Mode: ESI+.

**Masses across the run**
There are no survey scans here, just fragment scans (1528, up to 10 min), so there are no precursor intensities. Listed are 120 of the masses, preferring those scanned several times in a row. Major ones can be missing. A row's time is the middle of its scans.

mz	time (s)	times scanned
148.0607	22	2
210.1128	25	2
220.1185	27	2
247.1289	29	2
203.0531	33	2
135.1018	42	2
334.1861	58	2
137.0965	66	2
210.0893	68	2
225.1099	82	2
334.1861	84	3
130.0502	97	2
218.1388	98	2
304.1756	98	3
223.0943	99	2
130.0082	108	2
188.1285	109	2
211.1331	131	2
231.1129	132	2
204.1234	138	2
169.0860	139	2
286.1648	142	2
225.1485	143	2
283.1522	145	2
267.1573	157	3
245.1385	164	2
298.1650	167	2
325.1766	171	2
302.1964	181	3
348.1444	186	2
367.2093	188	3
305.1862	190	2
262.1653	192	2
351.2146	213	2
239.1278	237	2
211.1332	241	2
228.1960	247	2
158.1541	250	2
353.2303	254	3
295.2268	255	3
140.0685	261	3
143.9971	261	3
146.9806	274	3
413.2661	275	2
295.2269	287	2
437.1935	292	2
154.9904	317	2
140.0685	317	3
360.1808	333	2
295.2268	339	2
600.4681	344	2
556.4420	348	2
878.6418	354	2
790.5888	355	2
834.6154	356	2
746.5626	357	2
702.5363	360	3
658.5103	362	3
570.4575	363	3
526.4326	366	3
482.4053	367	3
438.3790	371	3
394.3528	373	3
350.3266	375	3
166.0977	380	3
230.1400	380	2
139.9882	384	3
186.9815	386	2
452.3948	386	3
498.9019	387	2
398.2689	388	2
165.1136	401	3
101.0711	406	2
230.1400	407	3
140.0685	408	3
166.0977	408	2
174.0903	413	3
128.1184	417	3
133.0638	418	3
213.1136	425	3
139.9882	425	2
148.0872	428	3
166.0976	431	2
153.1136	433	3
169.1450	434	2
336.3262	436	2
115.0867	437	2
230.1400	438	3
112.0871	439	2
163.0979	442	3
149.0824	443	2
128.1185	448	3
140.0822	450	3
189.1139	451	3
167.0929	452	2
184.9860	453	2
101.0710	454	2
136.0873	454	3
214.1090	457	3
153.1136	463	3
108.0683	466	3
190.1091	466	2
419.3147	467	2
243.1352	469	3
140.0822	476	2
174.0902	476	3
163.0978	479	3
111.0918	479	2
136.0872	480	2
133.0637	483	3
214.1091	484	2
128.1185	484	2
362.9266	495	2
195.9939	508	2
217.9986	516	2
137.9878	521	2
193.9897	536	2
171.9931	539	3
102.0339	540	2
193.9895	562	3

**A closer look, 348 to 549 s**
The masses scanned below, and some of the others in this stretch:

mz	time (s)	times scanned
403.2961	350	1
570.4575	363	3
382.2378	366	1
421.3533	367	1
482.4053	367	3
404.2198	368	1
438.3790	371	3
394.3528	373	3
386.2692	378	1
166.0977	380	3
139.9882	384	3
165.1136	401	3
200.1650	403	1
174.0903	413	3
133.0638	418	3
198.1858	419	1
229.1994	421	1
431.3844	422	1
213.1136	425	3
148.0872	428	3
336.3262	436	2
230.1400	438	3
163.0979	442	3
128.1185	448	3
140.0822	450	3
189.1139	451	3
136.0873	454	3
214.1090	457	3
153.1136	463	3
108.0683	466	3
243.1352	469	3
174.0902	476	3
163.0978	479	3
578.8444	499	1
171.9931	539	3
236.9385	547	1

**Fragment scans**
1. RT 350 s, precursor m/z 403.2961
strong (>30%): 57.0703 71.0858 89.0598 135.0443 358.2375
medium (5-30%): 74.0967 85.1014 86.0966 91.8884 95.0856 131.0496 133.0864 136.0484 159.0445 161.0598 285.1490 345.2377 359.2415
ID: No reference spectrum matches. No confident formula. Mass differences fit C2H7N to 358.2375. By mass alone: 133.0864 C6H13O3+, 95.0856 C7H11+, 89.0598 C4H9O2+, 86.0966 C5H12N+, 85.1014 C6H13+, 74.0967 C4H12N+, 71.0858 C5H11+, 57.0703 C4H9+.

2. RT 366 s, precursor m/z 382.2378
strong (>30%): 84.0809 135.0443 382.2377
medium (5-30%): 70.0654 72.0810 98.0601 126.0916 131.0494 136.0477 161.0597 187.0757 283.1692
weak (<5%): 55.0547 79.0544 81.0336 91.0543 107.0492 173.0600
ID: [M+H]+ of C24H31NO3; a weak lead is O=C(C=CC=CCCCCCCC=Cc1ccc2c(c1)OCO2)N1CCCC1 or something close to it. Confidence 0.52. Class: Benzodioxoles.
Candidates for C24H31NO3 [M+H]+, with the chance of each: O=C(C=CC=CCCCCCCC=Cc1ccc2c(c1)OCO2)N1CCCC1: 19%; CC(C)CNC(=O)C=CC=CC=CCCCCC=Cc1ccc2c(c1)OCO2 (in silico): 4%; none of these: 77%
Peaks: 55.0547 C4H7+; 70.0654 C4H8N+; 72.0810 C4H10N+; 81.0336 C5H5O+; 84.0809 C5H10N+; 98.0601 C5H8NO+; 107.0492 C7H7O+; 126.0916 C7H12NO+; 131.0494 C9H7O+; 135.0443 C8H7O2+; 161.0597 C10H9O2+; 173.0600 C11H9O2+; 187.0757 C12H11O2+; 283.1692 C19H23O2+ loss of C5H9NO; 382.2377 precursor

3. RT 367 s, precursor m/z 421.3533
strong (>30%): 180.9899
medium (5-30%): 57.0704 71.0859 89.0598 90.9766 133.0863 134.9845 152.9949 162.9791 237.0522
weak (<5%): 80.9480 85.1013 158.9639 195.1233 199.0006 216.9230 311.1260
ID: Ion C23H49O6+, likely [M+H]+ of C23H48O6; structure open. Some main peaks are unassigned, so the spectrum may be mixed.

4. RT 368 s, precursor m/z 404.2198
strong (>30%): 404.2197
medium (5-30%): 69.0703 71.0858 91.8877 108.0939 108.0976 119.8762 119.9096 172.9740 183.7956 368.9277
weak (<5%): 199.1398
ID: Elutes with scan 2, and together they fit one molecule, C24H31NO3, as [M+H]+ there and [M+Na]+ here. That would make the ion C24H31NNaO3+.

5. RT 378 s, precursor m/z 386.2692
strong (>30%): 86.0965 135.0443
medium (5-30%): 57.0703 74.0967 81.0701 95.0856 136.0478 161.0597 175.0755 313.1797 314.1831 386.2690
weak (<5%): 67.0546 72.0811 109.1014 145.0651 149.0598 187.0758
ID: [M+H]+ of C24H35NO3; a weak lead is CC(C)CNC(=O)C=CCCCCCCCCC=Cc1ccc2c(c1)OCO2 or something close to it. Confidence 0.54.
Peaks: 57.0703 C4H9+; 67.0546 C5H7+; 74.0967 C4H12N+; 81.0701 C6H9+; 86.0965 C5H12N+; 95.0856 C7H11+; 109.1014 C8H13+; 135.0443 C8H7O2+; 161.0597 C10H9O2+; 175.0755 C11H11O2+; 313.1797 C20H25O3+ loss of C4H11N; 386.2690 precursor

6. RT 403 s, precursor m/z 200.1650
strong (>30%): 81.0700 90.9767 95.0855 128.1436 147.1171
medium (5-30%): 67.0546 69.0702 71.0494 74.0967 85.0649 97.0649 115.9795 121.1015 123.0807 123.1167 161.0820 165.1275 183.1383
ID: Best ion formula, uncertain: C11H22NO2+. Confidence 0.87.
Peaks: 67.0546 C5H7+; 69.0702 C5H9+; 71.0494 C4H7O+; 81.0700 C6H9+; 85.0649 C5H9O+; 95.0855 C7H11+; 97.0649 C6H9O+; 121.1015 C9H13+; 123.0807 C8H11O+; 123.1167 C9H15+ loss of C2H7NO2; 147.1171 C11H15+ loss of 2 H2O + NH3; 165.1275 C11H17O+ loss of H2O + NH3; 183.1383 C11H19O2+ loss of NH3

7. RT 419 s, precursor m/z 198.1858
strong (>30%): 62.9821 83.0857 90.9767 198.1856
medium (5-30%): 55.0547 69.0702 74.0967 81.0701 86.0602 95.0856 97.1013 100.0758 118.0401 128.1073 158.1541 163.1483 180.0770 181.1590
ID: Best ion formula, uncertain: C12H24NO+. The call may need more than this one scan. Confidence 0.72.
Peaks: 55.0547 C4H7+; 69.0702 C5H9+; 74.0967 C4H12N+; 81.0701 C6H9+; 83.0857 C6H11+; 86.0602 C4H8NO+; 95.0856 C7H11+; 97.1013 C7H13+; 100.0758 C5H10NO+ loss of C7H14; 128.1073 C7H14NO+ loss of C5H10; 158.1541 C9H20NO+ loss of C3H4; 163.1483 C12H19+ loss of H2O + NH3; 181.1590 C12H21O+ loss of NH3; 198.1856 precursor

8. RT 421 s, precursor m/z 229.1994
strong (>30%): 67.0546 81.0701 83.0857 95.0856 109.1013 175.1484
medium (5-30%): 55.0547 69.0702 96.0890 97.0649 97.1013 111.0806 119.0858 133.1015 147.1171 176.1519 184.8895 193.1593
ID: Composition C13H26NO2+; not identified further. What was isolated is the M+1 isotope of that ion. Confidence 0.98.

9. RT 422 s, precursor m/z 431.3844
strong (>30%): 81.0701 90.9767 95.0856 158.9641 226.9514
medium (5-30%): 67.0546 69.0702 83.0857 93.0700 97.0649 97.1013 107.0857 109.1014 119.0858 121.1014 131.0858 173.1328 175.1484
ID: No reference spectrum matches. No confident formula. By mass alone: 173.1328 C13H17+, 131.0858 C10H11+, 121.1014 C9H13+, 119.0858 C9H11+, 109.1014 C8H13+, 107.0857 C8H11+, 97.1013 C7H13+, 97.0649 C6H9O+, 95.0856 C7H11+, 93.0700 C7H9+, 83.0857 C6H11+, 81.0701 C6H9+, 69.0702 C5H9+, 67.0546 C5H7+.

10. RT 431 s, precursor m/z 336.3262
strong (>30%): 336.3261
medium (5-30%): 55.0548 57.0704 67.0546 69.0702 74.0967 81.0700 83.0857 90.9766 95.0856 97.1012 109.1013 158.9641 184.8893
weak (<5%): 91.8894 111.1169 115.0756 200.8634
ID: Ion C22H42NO+, likely [M+H]+ of C22H41NO; structure open. Confidence 0.71.
Peaks: 55.0548 C4H7+; 57.0704 C4H9+; 67.0546 C5H7+; 69.0702 C5H9+; 74.0967 C4H12N+; 81.0700 C6H9+; 83.0857 C6H11+; 95.0856 C7H11+; 97.1012 C7H13+; 109.1013 C8H13+; 111.1169 C8H15+; 336.3261 precursor

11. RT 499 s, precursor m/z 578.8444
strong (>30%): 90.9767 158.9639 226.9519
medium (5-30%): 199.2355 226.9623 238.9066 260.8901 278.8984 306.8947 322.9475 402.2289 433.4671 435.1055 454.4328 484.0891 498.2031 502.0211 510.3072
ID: Likely inorganic or metal-containing ion. Confidence 0.80.

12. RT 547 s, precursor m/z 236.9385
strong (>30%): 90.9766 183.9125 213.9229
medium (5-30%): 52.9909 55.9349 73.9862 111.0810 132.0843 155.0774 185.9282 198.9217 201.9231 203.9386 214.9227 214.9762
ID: Likely inorganic or metal-containing ion. Confidence 0.80.

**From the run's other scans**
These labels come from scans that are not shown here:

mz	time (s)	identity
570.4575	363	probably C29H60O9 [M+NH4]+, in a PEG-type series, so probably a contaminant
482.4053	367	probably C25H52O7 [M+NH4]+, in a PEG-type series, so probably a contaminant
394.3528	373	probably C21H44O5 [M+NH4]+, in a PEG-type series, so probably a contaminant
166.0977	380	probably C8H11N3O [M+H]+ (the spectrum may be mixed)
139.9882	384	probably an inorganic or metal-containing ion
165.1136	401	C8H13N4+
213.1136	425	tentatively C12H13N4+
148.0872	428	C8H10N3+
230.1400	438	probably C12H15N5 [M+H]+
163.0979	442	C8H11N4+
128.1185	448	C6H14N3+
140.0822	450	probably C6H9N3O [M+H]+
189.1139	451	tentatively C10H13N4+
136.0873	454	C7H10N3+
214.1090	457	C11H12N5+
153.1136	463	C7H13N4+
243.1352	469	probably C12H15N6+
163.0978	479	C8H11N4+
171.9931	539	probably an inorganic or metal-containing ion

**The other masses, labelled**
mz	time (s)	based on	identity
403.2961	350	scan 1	not assigned
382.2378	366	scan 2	tentatively O=C(C=CC=CCCCCCCC=Cc1ccc2c(c1)OCO2)N1CCCC1 or an isomer, C24H31NO3 [M+H]+
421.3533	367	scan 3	probably C23H48O6 [M+H]+ (the spectrum may be mixed)
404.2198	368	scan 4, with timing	probably [M+Na]+ of the molecule that gives 382.2378 (tentatively O=C(C=CC=CCCCCCCC=Cc1ccc2c(c1)OCO2)N1CCCC1 or an isomer)
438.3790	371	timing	probably [M+NH4]+ of the molecule that gives 421.3533 (C23H48O6)
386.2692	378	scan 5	tentatively CC(C)CNC(=O)C=CCCCCCCCCC=Cc1ccc2c(c1)OCO2 or an isomer, C24H35NO3 [M+H]+
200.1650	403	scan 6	tentatively C11H22NO2+
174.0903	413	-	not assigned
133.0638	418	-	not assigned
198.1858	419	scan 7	tentatively C12H24NO+
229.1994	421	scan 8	perhaps an isotope peak of C13H26NO2+
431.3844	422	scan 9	not assigned
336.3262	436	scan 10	probably C22H41NO [M+H]+
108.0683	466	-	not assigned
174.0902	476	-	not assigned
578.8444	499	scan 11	probably an inorganic or metal-containing ion
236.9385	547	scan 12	probably an inorganic or metal-containing ion

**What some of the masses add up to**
- At 366 s, 2 masses probably come from one molecule, tentatively O=C(C=CC=CCCCCCCC=Cc1ccc2c(c1)OCO2)N1CCCC1 or an isomer (C24H31NO3): 382.2378 [M+H]+ and 404.2198 [M+Na]+.
- At 367 s, 2 masses probably come from one molecule, C23H48O6: 421.3533 [M+H]+ and 438.3790 [M+NH4]+.